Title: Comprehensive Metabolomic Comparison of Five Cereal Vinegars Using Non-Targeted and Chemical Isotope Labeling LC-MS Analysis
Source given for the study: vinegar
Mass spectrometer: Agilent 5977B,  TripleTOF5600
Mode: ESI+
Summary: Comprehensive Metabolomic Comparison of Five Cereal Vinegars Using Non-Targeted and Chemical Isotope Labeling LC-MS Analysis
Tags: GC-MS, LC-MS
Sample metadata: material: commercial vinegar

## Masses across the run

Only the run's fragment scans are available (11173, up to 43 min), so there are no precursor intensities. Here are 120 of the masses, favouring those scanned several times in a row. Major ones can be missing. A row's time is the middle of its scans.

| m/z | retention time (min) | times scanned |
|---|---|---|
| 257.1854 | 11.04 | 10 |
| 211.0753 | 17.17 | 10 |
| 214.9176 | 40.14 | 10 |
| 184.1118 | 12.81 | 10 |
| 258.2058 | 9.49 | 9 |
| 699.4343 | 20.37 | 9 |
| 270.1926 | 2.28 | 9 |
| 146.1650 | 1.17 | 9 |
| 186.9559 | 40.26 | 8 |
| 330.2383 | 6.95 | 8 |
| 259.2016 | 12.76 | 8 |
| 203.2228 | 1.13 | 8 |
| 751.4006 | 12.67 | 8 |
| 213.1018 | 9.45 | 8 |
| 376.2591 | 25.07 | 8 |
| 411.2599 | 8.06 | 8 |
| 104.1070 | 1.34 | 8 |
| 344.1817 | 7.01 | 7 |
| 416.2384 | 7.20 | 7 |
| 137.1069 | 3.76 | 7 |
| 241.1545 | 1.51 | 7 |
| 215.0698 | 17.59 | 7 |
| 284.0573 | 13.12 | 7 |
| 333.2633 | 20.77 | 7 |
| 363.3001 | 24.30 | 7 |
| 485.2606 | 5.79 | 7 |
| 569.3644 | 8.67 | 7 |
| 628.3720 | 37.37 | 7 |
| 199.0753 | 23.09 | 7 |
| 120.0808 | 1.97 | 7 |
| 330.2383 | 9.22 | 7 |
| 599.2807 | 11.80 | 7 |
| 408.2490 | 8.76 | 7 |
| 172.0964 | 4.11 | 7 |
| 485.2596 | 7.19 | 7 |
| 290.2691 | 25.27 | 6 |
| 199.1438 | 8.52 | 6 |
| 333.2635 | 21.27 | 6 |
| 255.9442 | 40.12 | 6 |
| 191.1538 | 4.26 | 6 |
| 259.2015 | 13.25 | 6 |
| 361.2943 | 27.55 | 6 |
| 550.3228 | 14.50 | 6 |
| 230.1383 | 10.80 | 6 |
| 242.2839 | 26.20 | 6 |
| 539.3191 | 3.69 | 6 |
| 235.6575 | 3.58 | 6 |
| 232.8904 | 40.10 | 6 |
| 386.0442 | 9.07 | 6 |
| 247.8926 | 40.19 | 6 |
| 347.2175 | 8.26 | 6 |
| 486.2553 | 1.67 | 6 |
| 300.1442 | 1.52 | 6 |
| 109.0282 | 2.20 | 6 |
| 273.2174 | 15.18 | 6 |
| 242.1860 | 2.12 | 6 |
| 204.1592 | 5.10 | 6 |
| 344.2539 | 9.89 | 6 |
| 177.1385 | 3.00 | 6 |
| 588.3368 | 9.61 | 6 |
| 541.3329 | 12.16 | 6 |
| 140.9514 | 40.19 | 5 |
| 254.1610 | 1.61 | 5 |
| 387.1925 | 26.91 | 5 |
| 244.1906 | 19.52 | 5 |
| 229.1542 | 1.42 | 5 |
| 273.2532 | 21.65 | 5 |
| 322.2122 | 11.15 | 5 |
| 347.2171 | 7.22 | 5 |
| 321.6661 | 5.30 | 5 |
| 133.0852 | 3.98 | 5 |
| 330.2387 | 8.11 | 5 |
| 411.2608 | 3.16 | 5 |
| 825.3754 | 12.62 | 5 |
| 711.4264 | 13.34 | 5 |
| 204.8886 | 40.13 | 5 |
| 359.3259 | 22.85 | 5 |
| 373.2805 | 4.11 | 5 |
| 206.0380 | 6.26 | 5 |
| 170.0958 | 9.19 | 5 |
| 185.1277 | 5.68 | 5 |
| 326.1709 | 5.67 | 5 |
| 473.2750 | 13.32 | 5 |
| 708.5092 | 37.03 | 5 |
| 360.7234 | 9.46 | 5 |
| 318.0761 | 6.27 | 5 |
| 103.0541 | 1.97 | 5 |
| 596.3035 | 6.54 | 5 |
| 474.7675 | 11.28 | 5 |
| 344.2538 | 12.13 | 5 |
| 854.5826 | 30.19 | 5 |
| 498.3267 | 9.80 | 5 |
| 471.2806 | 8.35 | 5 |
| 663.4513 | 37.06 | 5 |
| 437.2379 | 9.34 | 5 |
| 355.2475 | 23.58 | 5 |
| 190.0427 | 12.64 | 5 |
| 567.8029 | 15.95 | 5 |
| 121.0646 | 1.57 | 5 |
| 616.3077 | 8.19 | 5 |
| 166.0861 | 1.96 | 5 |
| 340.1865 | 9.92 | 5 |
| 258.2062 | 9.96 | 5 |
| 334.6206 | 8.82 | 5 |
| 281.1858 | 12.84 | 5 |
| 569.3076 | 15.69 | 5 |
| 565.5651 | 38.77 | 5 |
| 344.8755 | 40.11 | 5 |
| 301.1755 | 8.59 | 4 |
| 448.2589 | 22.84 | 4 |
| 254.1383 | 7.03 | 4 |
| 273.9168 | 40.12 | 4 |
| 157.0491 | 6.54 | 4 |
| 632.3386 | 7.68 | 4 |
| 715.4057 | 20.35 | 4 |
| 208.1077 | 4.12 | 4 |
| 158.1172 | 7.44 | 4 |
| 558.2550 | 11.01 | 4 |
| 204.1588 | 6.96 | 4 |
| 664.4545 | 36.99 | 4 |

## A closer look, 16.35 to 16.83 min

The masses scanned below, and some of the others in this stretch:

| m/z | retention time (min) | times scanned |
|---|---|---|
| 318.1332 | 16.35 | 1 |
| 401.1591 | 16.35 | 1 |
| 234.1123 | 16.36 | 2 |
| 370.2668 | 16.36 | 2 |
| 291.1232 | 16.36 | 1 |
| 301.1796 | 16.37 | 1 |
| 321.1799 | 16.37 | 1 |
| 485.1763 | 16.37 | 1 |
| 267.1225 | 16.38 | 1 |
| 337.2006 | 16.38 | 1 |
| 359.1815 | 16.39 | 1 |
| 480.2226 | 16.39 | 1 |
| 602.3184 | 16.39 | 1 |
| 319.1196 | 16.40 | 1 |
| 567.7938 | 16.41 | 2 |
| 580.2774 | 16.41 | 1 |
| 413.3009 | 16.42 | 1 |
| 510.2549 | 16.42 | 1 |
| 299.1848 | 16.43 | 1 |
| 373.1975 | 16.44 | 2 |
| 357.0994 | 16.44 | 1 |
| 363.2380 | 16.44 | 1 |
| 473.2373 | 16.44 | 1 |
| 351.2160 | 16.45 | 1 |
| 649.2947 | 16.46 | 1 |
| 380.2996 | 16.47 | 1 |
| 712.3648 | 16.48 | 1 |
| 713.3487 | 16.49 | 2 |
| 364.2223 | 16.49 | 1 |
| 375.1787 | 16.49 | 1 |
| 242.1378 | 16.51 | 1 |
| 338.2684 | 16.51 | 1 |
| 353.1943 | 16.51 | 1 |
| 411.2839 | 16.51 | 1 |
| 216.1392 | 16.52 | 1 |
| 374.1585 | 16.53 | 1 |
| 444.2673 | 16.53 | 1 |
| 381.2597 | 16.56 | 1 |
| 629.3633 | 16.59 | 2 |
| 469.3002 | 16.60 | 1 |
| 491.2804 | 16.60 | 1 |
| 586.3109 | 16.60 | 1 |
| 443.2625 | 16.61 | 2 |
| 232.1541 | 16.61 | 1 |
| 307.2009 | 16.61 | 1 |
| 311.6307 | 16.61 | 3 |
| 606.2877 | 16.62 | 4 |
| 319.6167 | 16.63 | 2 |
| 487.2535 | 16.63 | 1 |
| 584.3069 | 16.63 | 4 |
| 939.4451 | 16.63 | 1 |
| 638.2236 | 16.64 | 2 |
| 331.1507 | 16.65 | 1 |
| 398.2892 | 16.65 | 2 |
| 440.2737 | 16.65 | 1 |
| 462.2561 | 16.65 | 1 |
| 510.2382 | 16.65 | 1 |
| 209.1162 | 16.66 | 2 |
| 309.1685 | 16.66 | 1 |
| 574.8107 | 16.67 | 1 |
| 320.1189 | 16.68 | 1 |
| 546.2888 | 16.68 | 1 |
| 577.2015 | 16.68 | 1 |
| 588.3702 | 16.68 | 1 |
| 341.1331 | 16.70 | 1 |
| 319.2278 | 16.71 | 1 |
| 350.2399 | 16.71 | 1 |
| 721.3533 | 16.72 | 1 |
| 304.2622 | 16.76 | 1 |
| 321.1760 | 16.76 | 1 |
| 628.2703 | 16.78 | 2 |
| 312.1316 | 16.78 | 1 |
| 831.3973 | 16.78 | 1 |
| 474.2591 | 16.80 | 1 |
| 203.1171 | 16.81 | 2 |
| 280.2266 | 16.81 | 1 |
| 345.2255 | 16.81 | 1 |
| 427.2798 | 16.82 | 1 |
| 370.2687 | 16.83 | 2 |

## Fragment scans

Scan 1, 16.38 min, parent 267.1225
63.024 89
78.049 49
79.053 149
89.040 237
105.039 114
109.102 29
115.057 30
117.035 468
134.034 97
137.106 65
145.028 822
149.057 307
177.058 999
C14H19O5+; most likely C14H18O5 as [M+H]+. No structure assigned.

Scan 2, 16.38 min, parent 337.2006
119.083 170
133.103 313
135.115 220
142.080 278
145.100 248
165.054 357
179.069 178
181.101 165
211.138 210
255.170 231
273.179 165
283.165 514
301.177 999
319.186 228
C19H29O5+; most likely C19H28O5 as [M+H]+. No structure assigned.

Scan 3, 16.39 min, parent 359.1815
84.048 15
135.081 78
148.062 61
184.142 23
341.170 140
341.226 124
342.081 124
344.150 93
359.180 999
Appears at about the same time as scan 2, and the two masses fit one molecule, C19H28O5, as [M+H]+ there and [M+Na]+ here. So this ion is probably C19H28NaO5+.

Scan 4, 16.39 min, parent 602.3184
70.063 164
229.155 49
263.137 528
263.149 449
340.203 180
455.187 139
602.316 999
Ion formula probably C30H44N5O8+. Another ion of the same compound would help confirm this.
Peak assignments:
  602.316 precursor
  455.187 C27H25N3O4+•
  340.203 C20H26N3O2+
  229.155 C11H21N2O3+

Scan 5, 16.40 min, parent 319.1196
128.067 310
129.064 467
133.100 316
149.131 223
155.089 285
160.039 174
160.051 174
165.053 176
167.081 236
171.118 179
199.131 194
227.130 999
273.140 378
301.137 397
Unassigned.

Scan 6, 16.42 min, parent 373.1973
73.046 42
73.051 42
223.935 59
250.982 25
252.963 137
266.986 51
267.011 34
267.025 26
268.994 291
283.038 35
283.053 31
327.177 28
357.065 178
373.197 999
Ion formula probably C20H30NaO5+. Another ion of the same compound would help confirm this.

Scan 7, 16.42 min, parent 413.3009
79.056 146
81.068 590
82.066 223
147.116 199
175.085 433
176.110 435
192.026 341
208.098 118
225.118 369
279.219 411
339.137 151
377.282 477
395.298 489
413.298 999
Mass differences fit 2 H2O to 377.282. Small ions: 82.066 C5H8N+.

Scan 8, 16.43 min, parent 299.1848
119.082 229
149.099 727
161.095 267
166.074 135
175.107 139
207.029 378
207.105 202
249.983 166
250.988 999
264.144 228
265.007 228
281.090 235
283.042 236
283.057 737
Ion formula probably C16H27O5+. Much of the strong signal is not assigned to this ion.

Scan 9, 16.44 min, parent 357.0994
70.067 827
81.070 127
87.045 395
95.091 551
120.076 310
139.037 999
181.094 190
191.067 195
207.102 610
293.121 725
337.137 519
Small ions: 87.045 C4H7O2+, 81.070 C6H9+.

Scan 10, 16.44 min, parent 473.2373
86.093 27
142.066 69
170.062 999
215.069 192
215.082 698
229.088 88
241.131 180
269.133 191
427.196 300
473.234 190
Mass differences fit C2H6O to 427.196. Small ions: 142.066 C10H8N+.

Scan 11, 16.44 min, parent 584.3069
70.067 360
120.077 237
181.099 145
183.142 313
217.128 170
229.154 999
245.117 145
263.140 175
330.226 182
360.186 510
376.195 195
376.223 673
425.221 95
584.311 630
C30H42N5O7+; most likely C30H41N5O7 as [M+H]+. No structure assigned. Class: Polypeptides.
Peak assignments:
  584.311 precursor
  376.223 C20H30N3O4+
  360.186 C14H26N5O6+
  263.140 C14H19N2O3+
  245.117 C15H17O3+
  181.099 C9H13N2O2+
  120.077 C3H10N3O2+

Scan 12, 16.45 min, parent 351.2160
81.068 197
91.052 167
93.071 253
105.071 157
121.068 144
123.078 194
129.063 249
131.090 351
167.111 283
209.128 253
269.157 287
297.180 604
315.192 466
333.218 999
Small ions: 105.071 C8H9+, 93.071 C7H9+.

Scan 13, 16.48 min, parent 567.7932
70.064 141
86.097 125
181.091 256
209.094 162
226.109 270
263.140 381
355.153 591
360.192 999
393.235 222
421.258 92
Small ions: 86.097 C5H12N+, 70.064 C4H8N+.

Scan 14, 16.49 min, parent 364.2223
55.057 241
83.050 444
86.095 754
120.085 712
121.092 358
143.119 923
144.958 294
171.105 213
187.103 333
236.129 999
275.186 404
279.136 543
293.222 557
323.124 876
Small ions: 143.119 C7H15N2O+, 86.095 C5H12N+, 83.050 C5H7O+. Often a marker: 86.095 (leucine or isoleucine immonium); isomers are possible.

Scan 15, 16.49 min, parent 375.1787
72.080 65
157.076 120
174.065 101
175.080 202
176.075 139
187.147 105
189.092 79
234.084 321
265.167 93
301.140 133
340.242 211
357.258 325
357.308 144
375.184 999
Small ions: 157.076 C10H9N2+, 72.080 C4H10N+.

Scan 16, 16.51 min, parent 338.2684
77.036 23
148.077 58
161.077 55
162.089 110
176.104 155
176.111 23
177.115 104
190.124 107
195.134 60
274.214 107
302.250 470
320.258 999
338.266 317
C20H36NO3+; most likely C20H35NO3 as [M+H]+. No structure assigned.
Peak assignments:
  338.266 precursor
  320.258 C20H34NO2+ loss of H2O
  302.250 C20H32NO+ loss of 2 H2O
  177.115 C11H15NO+•

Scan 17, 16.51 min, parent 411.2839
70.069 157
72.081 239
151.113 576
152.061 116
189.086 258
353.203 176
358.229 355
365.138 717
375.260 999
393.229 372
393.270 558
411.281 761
Small ions: 151.113 C10H15O+, 72.081 C4H10N+.

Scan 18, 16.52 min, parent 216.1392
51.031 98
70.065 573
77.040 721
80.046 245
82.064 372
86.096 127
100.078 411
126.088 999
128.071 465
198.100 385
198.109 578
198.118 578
Small ions: 86.096 C5H12N+, 77.040 C6H5+, 70.065 C4H8N+. Often a marker: 70.065 (proline immonium); isomers are possible.

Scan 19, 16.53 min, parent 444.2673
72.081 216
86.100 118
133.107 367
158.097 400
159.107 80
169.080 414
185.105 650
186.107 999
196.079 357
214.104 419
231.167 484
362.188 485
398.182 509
Small ions: 158.097 C11H12N+, 72.081 C4H10N+.

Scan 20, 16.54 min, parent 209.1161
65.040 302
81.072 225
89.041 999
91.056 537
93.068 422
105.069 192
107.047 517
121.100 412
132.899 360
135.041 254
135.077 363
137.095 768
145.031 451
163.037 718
Ion formula probably C12H17O3+. This spectrum alone may not be enough to confirm it. Much of the strong signal is not assigned to this ion.

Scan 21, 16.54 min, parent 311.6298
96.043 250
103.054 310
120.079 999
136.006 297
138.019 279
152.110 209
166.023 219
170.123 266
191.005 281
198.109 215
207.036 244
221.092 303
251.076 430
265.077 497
Unknown.

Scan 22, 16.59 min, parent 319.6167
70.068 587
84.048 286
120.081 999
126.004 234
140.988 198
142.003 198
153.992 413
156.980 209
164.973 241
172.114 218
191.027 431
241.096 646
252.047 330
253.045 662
Unknown.

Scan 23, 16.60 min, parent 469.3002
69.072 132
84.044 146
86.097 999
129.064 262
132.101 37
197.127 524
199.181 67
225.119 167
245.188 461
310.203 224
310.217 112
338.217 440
Ion formula C23H41N4O6+; adduct and structure open.
Peak assignments:
  310.217 C21H28NO+
  310.203 C17H28NO4+
  245.188 C12H25N2O3+
  225.119 C6H17N4O5+
  199.181 C11H23N2O+
  86.097 C5H12N+
  84.044 C4H6NO+

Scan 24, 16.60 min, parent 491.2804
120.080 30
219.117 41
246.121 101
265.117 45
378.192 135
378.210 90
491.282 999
Ion formula C23H40N4NaO6+; adduct and structure open. Another ion of the same compound would help confirm this.
Peak assignments:
  491.282 precursor
  246.121 C11H17N3NaO2+
  219.117 C17H15+
  120.080 C8H10N+

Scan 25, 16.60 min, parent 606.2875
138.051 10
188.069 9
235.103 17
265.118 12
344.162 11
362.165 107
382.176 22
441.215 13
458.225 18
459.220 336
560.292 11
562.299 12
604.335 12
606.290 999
Elutes with scan 11, and together they fit one molecule, C30H41N5O7, as [M+H]+ there and [M+Na]+ here. So this ion is probably C30H41N5NaO7+.
Peak assignments:
  606.290 precursor
  458.225 C22H33N3NaO6+
  362.165 C11H25N5NaO7+

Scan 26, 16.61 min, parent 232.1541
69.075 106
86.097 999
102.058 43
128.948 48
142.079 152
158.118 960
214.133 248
Ion formula C11H22NO4+; adduct and structure open. Class: Carboxylic acids and derivatives.
Peak assignments:
  158.118 C8H16NO2+ loss of C3H6O2
  142.079 C11H10+•
  86.097 C5H12N+

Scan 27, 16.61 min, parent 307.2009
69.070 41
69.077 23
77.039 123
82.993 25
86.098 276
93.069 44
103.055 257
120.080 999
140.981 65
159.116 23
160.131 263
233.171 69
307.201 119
C17H27N2O3+; most likely C17H26N2O3 as [M+H]+. No structure assigned. Class: Carboxylic acids and derivatives.
Peak assignments:
  307.201 precursor
  120.080 C8H10N+
  103.055 C8H7+
  86.098 C5H12N+
  77.039 C6H5+
  69.070 C5H9+
Possible structures for C17H26N2O3 [M+H]+ (probability):
  20% CCOC(=O)C(CC(C)C)NC(=O)C(N)Cc1ccccc1 (in silico)
  80% not listed

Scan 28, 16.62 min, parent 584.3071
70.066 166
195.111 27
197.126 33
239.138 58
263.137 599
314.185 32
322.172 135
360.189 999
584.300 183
C30H42N5O7+; most likely C30H41N5O7 as [M+H]+. No structure assigned. This scan alone may not settle the call.
Peak assignments:
  360.189 C14H26N5O6+
  322.172 C11H24N5O6+
  70.066 C4H8N+

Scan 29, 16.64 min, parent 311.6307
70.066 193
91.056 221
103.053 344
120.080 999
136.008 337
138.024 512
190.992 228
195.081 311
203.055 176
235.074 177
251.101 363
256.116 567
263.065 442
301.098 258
No confident match or formula.

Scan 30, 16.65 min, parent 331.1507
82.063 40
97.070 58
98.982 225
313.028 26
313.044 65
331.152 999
Ion formula C17H24NaO5+; adduct and structure open. Another ion of the same compound would help confirm this.

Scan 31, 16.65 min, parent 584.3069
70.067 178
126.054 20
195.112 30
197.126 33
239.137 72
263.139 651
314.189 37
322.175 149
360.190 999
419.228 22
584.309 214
C30H42N5O7+; most likely C30H41N5O7 as [M+H]+. No structure assigned. This scan alone may not settle the call.
Peak assignments:
  584.309 precursor
  322.175 C16H24N3O4+
  263.139 C14H19N2O3+

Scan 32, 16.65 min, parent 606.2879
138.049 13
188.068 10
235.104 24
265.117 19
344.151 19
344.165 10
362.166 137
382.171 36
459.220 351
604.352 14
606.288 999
This mass peaks at the same time as that of scan 11, and the two masses fit one molecule, C30H41N5O7, as [M+H]+ there and [M+Na]+ here. The ion is then C30H41N5NaO7+.

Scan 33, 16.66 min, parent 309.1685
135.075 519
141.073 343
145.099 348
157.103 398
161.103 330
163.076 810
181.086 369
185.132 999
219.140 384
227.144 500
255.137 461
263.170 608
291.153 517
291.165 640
Ion formula C17H25O5+; adduct and structure open. Much of the strong signal is not assigned to this ion.

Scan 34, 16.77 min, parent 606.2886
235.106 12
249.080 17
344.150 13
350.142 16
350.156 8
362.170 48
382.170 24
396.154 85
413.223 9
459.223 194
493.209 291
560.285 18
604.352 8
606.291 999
This mass peaks at the same time as that of scan 11, and together they fit one molecule, C30H41N5O7, as [M+H]+ there and [M+Na]+ here. So this ion is probably C30H41N5NaO7+.
Peak assignments:
  606.291 precursor
  560.285 C29H39N5NaO5+ loss of CH2O2
  382.170 C14H25N5NaO6+
  350.142 C13H21N5NaO5+
  249.080 C5H14N4NaO6+
  235.106 C10H16N2NaO3+

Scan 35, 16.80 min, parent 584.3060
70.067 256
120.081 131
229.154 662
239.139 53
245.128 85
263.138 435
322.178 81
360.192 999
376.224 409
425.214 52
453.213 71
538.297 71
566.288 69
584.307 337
C30H42N5O7+; most likely C30H41N5O7 as [M+H]+. No structure assigned. Class: Polypeptides.
Peak assignments:
  584.307 precursor
  453.213 C24H29N4O5+
  376.224 C20H30N3O4+
  360.192 C19H26N3O4+
  245.128 C14H17N2O2+
  239.139 C12H19N2O3+
  120.081 C8H10N+

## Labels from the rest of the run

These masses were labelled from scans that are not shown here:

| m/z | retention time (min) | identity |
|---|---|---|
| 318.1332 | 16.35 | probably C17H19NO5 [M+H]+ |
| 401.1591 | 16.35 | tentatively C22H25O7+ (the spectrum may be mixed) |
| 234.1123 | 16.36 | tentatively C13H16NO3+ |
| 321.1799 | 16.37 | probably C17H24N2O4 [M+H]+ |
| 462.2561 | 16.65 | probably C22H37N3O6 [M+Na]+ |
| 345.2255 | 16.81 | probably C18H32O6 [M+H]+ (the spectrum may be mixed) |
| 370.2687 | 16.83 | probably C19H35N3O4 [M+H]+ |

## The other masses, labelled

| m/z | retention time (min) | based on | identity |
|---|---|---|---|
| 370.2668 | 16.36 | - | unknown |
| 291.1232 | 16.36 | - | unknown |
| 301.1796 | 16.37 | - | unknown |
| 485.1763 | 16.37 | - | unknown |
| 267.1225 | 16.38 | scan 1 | probably C14H18O5 [M+H]+ |
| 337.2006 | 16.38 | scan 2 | probably C19H28O5 [M+H]+ |
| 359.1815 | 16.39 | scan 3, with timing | probably [M+Na]+ of the molecule that gives 337.2006 (C19H28O5) |
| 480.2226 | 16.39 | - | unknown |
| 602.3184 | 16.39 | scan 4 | tentatively C30H44N5O8+ |
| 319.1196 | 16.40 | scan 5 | unknown |
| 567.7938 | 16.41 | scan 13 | unknown |
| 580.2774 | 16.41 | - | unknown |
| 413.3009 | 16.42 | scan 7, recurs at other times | unknown (perhaps background, or a peak's tail) |
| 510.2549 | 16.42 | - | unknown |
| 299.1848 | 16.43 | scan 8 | tentatively C16H27O5+ (the spectrum may be mixed) |
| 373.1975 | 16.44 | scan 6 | tentatively C20H30NaO5+ |
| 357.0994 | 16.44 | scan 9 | unknown |
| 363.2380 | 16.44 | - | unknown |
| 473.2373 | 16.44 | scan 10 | unknown |
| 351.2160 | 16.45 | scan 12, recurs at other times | unknown (perhaps background, or a peak's tail) |
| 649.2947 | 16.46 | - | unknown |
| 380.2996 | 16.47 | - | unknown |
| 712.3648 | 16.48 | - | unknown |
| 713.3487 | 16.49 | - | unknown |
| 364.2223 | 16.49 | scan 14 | unknown |
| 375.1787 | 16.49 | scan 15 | unknown |
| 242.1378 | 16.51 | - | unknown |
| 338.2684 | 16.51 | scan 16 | probably C20H35NO3 [M+H]+ |
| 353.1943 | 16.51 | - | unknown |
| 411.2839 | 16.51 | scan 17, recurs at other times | unknown (perhaps background, or a peak's tail) |
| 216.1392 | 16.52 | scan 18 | unknown |
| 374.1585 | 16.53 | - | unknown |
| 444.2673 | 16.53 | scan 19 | unknown |
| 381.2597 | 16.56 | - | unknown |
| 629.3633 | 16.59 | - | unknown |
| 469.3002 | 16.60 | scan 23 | C23H41N4O6+ |
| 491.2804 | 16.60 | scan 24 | probably C23H40N4NaO6+ |
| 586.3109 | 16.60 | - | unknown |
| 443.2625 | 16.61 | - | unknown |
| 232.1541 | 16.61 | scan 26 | C11H22NO4+ |
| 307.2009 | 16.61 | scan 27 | probably C17H26N2O3 [M+H]+ |
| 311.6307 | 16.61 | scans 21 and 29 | unknown |
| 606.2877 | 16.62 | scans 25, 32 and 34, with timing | probably [M+Na]+ of the molecule that gives 584.3069 (C30H41N5O7) |
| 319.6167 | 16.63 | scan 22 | unknown |
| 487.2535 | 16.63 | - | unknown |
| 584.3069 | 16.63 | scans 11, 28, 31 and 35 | probably C30H41N5O7 [M+H]+ |
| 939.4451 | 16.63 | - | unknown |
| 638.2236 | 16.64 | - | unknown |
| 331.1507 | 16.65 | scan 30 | probably C17H24NaO5+ |
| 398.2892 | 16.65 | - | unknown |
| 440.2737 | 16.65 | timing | probably [M+H]+ of the molecule that gives 462.2561 (C22H37N3O6) |
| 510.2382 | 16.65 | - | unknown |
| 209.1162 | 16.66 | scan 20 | tentatively C12H17O3+ (the spectrum may be mixed) |
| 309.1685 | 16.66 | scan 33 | probably C17H25O5+ (the spectrum may be mixed) |
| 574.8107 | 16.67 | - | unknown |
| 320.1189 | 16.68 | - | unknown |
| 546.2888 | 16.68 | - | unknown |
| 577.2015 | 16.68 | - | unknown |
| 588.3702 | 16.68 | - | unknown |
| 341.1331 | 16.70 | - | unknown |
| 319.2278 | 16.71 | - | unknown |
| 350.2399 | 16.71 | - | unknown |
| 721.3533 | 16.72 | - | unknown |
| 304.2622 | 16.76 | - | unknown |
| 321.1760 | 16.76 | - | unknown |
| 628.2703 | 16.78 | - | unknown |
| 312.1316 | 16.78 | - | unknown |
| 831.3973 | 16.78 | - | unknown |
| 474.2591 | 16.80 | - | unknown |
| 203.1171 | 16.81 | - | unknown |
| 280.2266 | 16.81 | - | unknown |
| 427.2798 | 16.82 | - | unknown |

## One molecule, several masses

- At 16.38 min, 2 masses probably come from one molecule, C19H28O5: 337.2006 [M+H]+ and 359.1815 [M+Na]+.
- At 16.63 min, 2 masses probably come from one molecule, C30H41N5O7: 584.3069 [M+H]+ and 606.2877 [M+Na]+.
- At 16.65 min, 2 masses probably come from one molecule, C22H37N3O6: 462.2561 [M+Na]+ and 440.2737 [M+H]+.